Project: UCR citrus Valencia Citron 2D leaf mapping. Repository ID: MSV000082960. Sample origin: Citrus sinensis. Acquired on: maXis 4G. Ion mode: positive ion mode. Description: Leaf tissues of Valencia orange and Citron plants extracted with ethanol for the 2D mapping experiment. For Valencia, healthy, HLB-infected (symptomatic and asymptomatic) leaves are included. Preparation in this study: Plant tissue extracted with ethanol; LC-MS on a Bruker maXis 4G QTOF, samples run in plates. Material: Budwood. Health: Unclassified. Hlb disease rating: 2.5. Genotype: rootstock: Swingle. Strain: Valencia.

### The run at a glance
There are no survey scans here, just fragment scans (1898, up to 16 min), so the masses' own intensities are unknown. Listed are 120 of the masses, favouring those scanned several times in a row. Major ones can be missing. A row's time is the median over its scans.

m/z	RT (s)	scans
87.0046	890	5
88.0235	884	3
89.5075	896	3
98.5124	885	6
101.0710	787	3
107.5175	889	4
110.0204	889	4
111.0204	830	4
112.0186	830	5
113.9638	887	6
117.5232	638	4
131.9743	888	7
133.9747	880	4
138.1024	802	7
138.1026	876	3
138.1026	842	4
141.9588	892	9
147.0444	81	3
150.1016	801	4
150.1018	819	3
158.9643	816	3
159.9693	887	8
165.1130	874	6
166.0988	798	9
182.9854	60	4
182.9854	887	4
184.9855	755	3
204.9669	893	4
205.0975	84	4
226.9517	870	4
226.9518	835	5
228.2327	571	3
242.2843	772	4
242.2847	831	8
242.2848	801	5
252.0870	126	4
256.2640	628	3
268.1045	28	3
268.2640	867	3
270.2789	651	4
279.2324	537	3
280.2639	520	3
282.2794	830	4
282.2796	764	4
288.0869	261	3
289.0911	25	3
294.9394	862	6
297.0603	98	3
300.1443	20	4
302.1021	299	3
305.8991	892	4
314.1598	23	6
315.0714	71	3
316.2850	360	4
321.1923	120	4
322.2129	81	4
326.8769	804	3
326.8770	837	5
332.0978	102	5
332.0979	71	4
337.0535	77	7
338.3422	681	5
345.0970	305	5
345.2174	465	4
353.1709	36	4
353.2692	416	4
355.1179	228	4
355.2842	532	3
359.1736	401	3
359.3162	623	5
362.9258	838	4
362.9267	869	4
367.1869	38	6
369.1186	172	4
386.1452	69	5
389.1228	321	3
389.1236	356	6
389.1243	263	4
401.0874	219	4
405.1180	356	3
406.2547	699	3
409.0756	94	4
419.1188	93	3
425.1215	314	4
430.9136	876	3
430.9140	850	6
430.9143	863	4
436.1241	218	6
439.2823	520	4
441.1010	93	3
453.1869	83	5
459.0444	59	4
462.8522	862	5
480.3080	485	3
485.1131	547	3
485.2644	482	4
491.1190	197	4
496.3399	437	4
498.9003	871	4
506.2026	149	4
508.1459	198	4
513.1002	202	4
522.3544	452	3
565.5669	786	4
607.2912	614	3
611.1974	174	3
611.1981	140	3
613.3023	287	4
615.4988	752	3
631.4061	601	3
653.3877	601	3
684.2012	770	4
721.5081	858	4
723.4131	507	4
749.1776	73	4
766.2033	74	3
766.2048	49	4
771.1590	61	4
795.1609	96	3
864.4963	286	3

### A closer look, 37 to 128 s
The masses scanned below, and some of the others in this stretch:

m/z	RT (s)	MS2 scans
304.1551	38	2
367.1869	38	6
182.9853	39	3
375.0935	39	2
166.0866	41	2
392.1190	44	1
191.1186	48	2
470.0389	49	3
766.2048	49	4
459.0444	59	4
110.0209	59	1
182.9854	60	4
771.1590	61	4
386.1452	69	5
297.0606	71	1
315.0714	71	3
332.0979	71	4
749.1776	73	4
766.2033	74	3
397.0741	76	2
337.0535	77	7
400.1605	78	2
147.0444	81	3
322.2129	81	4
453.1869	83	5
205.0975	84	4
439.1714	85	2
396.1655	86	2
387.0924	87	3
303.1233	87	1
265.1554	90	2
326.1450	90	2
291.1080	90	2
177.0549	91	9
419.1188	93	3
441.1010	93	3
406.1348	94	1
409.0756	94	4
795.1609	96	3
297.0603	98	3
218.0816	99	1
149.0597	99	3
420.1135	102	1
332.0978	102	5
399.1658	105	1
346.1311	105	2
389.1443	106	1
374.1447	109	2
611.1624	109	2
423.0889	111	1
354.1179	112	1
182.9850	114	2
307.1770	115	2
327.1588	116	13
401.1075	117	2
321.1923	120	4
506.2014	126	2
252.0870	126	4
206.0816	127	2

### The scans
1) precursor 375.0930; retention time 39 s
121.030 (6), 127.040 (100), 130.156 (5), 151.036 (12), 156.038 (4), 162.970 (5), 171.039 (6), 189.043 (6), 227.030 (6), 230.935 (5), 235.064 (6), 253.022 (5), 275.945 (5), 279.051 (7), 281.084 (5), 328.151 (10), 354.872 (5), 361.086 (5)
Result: Tentative composition C15H19O11+. This scan alone may not settle the call. (p = 0.80).
Assigned peaks:
- 127.040: C6H7O3+
- 279.051: C13H11O7+

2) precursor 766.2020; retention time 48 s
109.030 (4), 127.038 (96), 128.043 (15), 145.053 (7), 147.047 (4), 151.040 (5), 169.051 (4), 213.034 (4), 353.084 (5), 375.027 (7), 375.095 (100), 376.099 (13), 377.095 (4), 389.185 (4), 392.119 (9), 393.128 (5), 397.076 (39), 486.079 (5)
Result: Ion C30H40NO22+, likely [2M+NH4]+ of C15H18O11; structure open. This ion alone may not settle the call. (p = 0.90).
Assigned peaks:
- 127.038: C6H7O3+
- 151.040: C8H7O3+
- 392.119: C15H22NO11+
- 397.076: C17H17O11+

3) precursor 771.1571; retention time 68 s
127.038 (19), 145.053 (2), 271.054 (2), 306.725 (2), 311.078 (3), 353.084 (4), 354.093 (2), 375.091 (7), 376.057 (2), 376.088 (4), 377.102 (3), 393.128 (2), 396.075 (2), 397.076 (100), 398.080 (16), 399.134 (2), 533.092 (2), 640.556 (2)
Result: Tentative composition C30H36NaO22+. (p = 0.51).
Assigned peaks:
- 127.038: C6H7O3+

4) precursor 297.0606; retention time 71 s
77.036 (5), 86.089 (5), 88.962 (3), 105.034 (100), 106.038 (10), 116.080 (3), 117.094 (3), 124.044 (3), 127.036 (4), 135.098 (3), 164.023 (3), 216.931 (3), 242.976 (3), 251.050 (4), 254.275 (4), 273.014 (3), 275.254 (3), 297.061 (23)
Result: Ion C13H13O8+, likely [M+H]+ of C13H12O8; structure open. This scan alone may not settle the call. (p = 0.72).
Assigned peaks:
- 105.034: C7H5O+
- 297.061: precursor
Candidates for C13H12O8 [M+H]+, with the chance of each:
- 2-(2-benzoyloxy-2-oxoethyl)-2-hydroxybutanedioic acid, O=C(O)CC(O)(CC(=O)OC(=O)c1ccccc1)C(=O)O: 8%
- 2-benzoyloxypropane-1,2,3-tricarboxylic acid, O=C(O)CC(CC(=O)O)(OC(=O)c1ccccc1)C(=O)O: 5%
- other: 87%

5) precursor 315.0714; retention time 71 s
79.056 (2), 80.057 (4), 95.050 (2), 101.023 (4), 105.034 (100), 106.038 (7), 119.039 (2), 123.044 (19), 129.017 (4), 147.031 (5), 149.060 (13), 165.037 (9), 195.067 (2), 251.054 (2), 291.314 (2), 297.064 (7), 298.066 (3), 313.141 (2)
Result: [M+H]+ of C13H14O9; best candidate, uncertain: 2-benzoyloxy-3,4,5-trihydroxyhexanedioic acid, O=C(OC(C(=O)O)C(O)C(O)C(O)C(=O)O)c1ccccc1. (p = 0.64).
Assigned peaks:
- 101.023: C4H5O3+
- 105.034: C7H5O+
- 123.044: C7H7O2+
- 129.017: C5H5O4+
- 149.060: C9H9O2+
Candidates for C13H14O9 [M+H]+, with the chance of each:
- 2-benzoyloxy-3,4,5-trihydroxyhexanedioic acid, O=C(OC(C(=O)O)C(O)C(O)C(O)C(=O)O)c1ccccc1: 64%
- other: 36%

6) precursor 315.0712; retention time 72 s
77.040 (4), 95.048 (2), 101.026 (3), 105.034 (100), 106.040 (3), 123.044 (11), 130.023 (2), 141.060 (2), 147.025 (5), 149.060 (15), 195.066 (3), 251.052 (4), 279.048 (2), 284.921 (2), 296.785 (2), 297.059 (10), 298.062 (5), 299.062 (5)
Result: [M+H]+ of C13H14O9; best candidate, uncertain: 2-benzoyloxy-3,4,5-trihydroxyhexanedioic acid, O=C(OC(C(=O)O)C(O)C(O)C(O)C(=O)O)c1ccccc1. (p = 0.63).
Assigned peaks:
- 77.040: C6H5+
- 105.034: C7H5O+
- 123.044: C7H7O2+
- 149.060: C9H9O2+
- 297.059: C13H13O8+ loss of H2O
Candidates for C13H14O9 [M+H]+, with the chance of each:
- 2-benzoyloxy-3,4,5-trihydroxyhexanedioic acid, O=C(OC(C(=O)O)C(O)C(O)C(O)C(=O)O)c1ccccc1: 63%
- other: 37%

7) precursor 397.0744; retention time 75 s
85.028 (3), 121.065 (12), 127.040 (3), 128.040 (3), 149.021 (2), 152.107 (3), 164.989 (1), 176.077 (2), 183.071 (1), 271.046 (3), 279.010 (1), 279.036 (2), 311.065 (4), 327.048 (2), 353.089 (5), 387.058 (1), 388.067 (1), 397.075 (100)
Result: Tentative composition C15H18NaO11+. This scan alone may not settle the call. (p = 0.78).
Assigned peaks:
- 85.028: C4H5O2+
- 121.065: C8H9O+
- 127.040: C6H7O3+
- 149.021: C6H6NaO3+
- 271.046: C11H11O8+
- 279.010: C10H8NaO8+
- 279.036: C9H11O10+
- 397.075: precursor

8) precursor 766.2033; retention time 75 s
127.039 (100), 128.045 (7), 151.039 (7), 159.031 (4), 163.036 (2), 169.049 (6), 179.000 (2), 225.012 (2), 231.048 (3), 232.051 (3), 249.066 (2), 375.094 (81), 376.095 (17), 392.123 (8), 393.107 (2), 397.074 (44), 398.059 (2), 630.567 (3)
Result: Tentative composition C30H40NO22+. This ion alone may not settle the call. (p = 0.83).
Assigned peaks:
- 127.039: C6H7O3+
- 151.039: C8H7O3+
- 169.049: C8H9O4+
- 375.094: C15H19O11+

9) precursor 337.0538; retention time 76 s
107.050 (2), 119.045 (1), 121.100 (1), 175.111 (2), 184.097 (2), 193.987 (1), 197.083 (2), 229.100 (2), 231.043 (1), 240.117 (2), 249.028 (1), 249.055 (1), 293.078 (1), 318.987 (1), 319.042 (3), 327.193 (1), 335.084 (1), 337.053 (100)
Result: Composition C13H14NaO9+; not identified further. This ion alone may not settle the call.

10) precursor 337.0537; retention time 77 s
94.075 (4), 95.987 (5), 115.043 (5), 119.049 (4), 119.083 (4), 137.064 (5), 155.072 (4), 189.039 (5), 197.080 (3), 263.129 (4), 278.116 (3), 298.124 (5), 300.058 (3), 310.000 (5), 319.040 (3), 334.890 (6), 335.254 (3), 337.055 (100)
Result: Composition C13H14NaO9+; not identified further. This ion alone may not settle the call.

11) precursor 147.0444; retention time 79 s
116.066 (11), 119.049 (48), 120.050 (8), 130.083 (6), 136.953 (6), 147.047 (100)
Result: Mass differences fit CO to 119.049. Tentative formulas, best first: C9H7O2+ 0.69.

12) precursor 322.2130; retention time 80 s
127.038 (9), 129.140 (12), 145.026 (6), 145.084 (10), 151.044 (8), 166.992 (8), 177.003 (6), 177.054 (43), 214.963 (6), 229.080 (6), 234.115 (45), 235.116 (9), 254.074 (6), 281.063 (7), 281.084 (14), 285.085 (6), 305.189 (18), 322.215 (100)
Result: Ion C17H28N3O3+, likely [M+H]+ of C17H27N3O3; structure open. (p = 0.70).
Assigned peaks:
- 127.038: C6H7O3+
- 129.140: C7H17N2+
- 177.054: C10H9O3+
- 234.115: C13H16NO3+ loss of C4H12N2
- 305.189: C17H25N2O3+ loss of NH3
- 322.215: precursor
Candidates for C17H27N3O3 [M+H]+, with the chance of each:
- COc1cc(C=CC(=O)NCCCNCCCCN)ccc1O (in silico): 8%
- COc1cc(C=CC(=O)NCCCCNCCCN)ccc1O: 7%
- other: 85%

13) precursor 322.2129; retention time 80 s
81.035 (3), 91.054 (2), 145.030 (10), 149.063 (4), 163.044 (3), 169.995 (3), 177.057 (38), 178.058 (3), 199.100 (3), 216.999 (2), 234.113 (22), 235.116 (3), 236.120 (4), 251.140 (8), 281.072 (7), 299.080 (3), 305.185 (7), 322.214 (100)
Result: Ion C17H28N3O3+, likely [M+H]+ of C17H27N3O3; structure open. (p = 0.77).
Assigned peaks:
- 81.035: C5H5O+
- 91.054: C7H7+
- 145.030: C9H5O2+
- 234.113: C13H16NO3+ loss of C4H12N2
- 251.140: C13H19N2O3+ loss of C4H9N
- 305.185: C17H25N2O3+ loss of NH3
- 322.214: precursor
Candidates for C17H27N3O3 [M+H]+, with the chance of each:
- COc1cc(C=CC(=O)NCCCCNCCCN)ccc1O: 21%
- COc1cc(C=CC(=O)NCCCNCCCCN)ccc1O (in silico): 11%
- other: 68%

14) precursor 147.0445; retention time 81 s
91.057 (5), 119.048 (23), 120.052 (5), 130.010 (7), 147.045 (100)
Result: Composition C9H7O2+; not identified further. This scan alone may not settle the call. (p = 0.96).
Assigned peaks:
- 119.048: C8H7O+ loss of CO
- 147.045: precursor

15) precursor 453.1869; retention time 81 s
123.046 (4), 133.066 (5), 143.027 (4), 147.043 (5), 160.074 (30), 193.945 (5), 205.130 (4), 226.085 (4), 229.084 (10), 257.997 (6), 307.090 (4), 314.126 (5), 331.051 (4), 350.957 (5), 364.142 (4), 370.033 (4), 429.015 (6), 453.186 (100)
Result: Ion C21H29N2O9+, likely [M+H]+ of C21H28N2O9; structure open. This scan alone may not settle the call. (p = 0.90).
Assigned peaks:
- 133.066: C9H9O+
- 147.043: C9H7O2+
- 226.085: C14H12NO2+
- 453.186: precursor
Candidates for C21H28N2O9 [M+H]+, with the chance of each:
- CN(C)CCc1c[nH]c2ccc(OC3OC(COC(=O)CC(=O)O)C(O)C(O)C3O)cc12 (in silico): 10%
- CN(C)CCc1c[nH]c2cccc(OC3OC(COC(=O)CC(=O)O)C(O)C(O)C3O)c12 (in silico): 5%
- other: 85%

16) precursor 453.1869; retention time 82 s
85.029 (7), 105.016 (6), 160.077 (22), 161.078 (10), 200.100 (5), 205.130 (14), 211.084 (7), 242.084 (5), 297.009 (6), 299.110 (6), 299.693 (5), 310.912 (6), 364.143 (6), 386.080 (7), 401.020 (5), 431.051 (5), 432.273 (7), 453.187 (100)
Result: Composition C21H29N2O9+; not identified further. This scan alone may not settle the call.

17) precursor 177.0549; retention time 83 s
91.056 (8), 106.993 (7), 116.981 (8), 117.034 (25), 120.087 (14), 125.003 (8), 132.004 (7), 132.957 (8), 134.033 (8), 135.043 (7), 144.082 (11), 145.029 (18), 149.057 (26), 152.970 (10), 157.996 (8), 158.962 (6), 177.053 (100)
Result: Composition C10H9O3+; not identified further. Possibly formed in the source.

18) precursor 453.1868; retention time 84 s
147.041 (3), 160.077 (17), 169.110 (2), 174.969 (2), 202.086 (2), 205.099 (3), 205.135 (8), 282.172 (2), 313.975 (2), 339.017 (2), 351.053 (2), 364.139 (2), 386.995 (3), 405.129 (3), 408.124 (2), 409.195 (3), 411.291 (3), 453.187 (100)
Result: Ion C21H29N2O9+, likely [M+H]+ of C21H28N2O9; structure open. This scan alone may not settle the call. (p = 0.90).
Assigned peaks:
- 147.041: C4H7N2O4+
- 160.077: C10H10NO+
- 202.086: C12H12NO2+
- 205.099: C11H13N2O2+
- 205.135: C12H17N2O+
- 282.172: C15H24NO4+
- 364.139: C18H22NO7+ loss of C3H7NO2
- 405.129: C19H21N2O8+
- 409.195: C20H29N2O7+ loss of CO2
- 453.187: precursor
Candidates for C21H28N2O9 [M+H]+, with the chance of each:
- CN(C)CCc1c[nH]c2ccc(OC3OC(COC(=O)CC(=O)O)C(O)C(O)C3O)cc12 (in silico): 10%
- CN(C)CCc1c[nH]c2cccc(OC3OC(COC(=O)CC(=O)O)C(O)C(O)C3O)c12 (in silico): 5%
- other: 85%

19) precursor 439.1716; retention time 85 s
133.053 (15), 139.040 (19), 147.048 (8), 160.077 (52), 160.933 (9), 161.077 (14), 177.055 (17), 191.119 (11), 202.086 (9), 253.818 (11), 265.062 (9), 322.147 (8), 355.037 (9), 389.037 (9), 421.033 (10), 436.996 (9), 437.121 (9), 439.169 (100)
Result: Composition C20H27N2O9+; not identified further. This scan alone may not settle the call.

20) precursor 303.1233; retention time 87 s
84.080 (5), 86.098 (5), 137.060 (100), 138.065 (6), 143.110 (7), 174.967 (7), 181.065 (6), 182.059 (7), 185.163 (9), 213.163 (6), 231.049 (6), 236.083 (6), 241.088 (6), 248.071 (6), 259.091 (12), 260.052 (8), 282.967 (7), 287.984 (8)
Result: Tentative composition C17H19O5+. (p = 0.60).
Assigned peaks:
- 137.060: C8H9O2+
- 181.065: C13H9O+
- 241.088: C15H13O3+ loss of C2H6O2

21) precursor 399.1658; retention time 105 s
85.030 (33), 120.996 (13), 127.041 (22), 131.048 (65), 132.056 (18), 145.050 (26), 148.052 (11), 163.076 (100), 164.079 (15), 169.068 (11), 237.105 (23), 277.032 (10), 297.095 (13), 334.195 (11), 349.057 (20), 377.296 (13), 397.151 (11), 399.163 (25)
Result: Fragments with one fitting formula: 85.030 C4H5O2+.

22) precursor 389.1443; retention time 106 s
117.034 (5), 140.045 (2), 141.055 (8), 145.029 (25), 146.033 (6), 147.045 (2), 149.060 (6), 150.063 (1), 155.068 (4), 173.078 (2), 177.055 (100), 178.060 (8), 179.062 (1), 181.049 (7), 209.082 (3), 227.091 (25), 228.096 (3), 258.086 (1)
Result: Tentative composition C15H26NaO10+. This ion alone may not settle the call. (p = 0.60).
Assigned peaks:
- 117.034: C8H5O+
- 141.055: C7H9O3+
- 145.029: C9H5O2+
- 149.060: C9H9O2+
- 155.068: C6H12NaO3+
- 177.055: C10H9O3+
- 227.091: C11H15O5+

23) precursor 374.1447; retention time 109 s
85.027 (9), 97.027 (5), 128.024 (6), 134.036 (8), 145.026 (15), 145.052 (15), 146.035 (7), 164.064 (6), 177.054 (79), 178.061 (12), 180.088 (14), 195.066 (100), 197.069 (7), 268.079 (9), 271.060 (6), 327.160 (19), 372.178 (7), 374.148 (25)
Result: Ion C16H24NO9+, likely [M+NH4]+ of C16H20O9; structure open. (p = 0.99).
Assigned peaks:
- 85.027: C4H5O2+
- 97.027: C5H5O2+
- 177.054: C10H9O3+
- 180.088: C6H14NO5+
- 195.066: C10H11O4+
- 271.060: C15H11O5+
- 374.148: precursor
Candidates for C16H20O9 [M+NH4]+, with the chance of each:
- COc1cc(C=CC(=O)O)ccc1OC1OC(CO)C(O)C(O)C1O: 7%
- COc1ccc(C=CC(=O)O)cc1OC1OC(CO)C(O)C(O)C1O: 5%
- Feruloyl Hexoside, COc1cc(C=CC(=O)OC2OC(CO)C(O)C(O)C2O)ccc1O: 4%
- other: 84%

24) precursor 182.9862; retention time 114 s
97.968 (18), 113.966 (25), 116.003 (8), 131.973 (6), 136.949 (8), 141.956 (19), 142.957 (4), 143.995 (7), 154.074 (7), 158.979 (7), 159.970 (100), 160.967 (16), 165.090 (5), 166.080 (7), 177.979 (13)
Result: Reads as inorganic or metal-containing ion. (p = 0.80)

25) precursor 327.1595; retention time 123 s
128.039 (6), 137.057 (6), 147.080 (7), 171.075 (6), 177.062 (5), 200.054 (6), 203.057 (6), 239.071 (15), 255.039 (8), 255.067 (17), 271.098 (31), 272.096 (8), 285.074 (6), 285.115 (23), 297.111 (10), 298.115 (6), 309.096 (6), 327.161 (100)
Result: Ion C20H23O4+, likely [M+H]+ of C20H22O4; structure open.

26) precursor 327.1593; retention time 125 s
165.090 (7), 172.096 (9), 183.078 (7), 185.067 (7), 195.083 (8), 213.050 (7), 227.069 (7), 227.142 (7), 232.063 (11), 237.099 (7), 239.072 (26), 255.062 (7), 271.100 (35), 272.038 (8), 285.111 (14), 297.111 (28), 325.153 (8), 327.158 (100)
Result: Ion C20H23O4+, likely [M+H]+ of C20H22O4; structure open.

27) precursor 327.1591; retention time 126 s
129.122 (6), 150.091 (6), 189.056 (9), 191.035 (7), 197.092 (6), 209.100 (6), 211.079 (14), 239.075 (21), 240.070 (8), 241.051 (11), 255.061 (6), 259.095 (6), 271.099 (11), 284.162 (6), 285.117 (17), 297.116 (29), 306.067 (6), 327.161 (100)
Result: Composition C20H23O4+; not identified further. This scan alone may not settle the call.

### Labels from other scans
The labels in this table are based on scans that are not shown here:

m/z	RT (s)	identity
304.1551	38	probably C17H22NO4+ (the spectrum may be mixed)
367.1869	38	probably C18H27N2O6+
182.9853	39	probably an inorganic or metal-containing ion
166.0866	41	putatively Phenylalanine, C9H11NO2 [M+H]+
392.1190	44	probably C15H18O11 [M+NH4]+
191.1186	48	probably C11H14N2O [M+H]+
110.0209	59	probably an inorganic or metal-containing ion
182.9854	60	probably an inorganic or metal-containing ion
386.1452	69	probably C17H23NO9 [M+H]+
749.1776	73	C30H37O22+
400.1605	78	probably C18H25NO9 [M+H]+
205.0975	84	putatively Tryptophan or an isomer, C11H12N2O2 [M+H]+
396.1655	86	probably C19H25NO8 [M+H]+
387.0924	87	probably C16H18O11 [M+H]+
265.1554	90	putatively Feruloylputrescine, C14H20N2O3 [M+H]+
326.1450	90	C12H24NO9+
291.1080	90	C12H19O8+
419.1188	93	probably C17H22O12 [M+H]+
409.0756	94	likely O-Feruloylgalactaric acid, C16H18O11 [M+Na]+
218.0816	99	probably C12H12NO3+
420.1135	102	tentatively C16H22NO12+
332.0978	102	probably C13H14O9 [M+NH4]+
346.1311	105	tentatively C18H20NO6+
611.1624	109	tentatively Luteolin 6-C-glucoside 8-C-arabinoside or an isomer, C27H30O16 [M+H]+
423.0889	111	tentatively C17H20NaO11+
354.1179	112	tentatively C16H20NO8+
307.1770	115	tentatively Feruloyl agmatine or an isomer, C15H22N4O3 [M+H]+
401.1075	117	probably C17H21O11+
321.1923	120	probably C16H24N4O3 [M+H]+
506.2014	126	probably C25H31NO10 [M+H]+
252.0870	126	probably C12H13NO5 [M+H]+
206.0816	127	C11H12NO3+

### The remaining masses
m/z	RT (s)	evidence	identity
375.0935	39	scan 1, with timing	probably [M+H]+ of the molecule that gives 392.1190 (C15H18O11)
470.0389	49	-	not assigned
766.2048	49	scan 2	probably C15H18O11 [2M+NH4]+
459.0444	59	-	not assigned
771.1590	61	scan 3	tentatively C30H36NaO22+
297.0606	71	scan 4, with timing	probably [M+H-H2O]+ of the molecule that gives 315.0714 (C13H14O9)
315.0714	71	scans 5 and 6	tentatively 2-benzoyloxy-3,4,5-trihydroxyhexanedioic acid, C13H14O9 [M+H]+
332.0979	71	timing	probably [M+NH4]+ of the molecule that gives 315.0714 (C13H14O9)
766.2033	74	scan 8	tentatively C30H40NO22+
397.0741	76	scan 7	tentatively C15H18NaO11+
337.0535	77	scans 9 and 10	probably C13H14NaO9+
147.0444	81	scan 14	probably C9H7O2+
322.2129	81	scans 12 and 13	probably C17H27N3O3 [M+H]+
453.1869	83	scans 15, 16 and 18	probably C21H28N2O9 [M+H]+
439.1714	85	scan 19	probably C20H27N2O9+
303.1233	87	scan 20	tentatively C17H19O5+
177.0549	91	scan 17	probably C10H9O3+
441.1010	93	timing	probably [M+Na]+ of the molecule that gives 419.1188 (C17H22O12)
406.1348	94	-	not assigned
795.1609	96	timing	probably [2M+Na]+ of the molecule that gives 409.0756 (likely O-Feruloylgalactaric acid)
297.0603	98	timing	probably [M+H-H2O]+ of the molecule that gives 332.0978 (C13H14O9)
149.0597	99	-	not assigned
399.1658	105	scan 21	not assigned
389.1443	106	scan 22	tentatively C15H26NaO10+
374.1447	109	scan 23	probably C16H20O9 [M+NH4]+
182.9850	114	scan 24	probably an inorganic or metal-containing ion
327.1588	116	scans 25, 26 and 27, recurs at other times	probably C20H22O4 [M+H]+ (perhaps background, or a peak's tail)

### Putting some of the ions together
- At 44 s, 2 masses probably come from one molecule, C15H18O11: 392.1190 [M+NH4]+ and 375.0935 [M+H]+.
- At 71 s, 3 masses probably come from one molecule, tentatively 2-benzoyloxy-3,4,5-trihydroxyhexanedioic acid (C13H14O9): 315.0714 [M+H]+, 332.0979 [M+NH4]+ and 297.0606 [M+H-H2O]+.
- At 93 s, 2 masses probably come from one molecule, C17H22O12: 419.1188 [M+H]+ and 441.1010 [M+Na]+.
- At 94 s, 2 masses probably come from one molecule, likely O-Feruloylgalactaric acid (C16H18O11): 409.0756 [M+Na]+ and 795.1609 [2M+Na]+.
- At 102 s, 2 masses probably come from one molecule, C13H14O9: 332.0978 [M+NH4]+ and 297.0603 [M+H-H2O]+.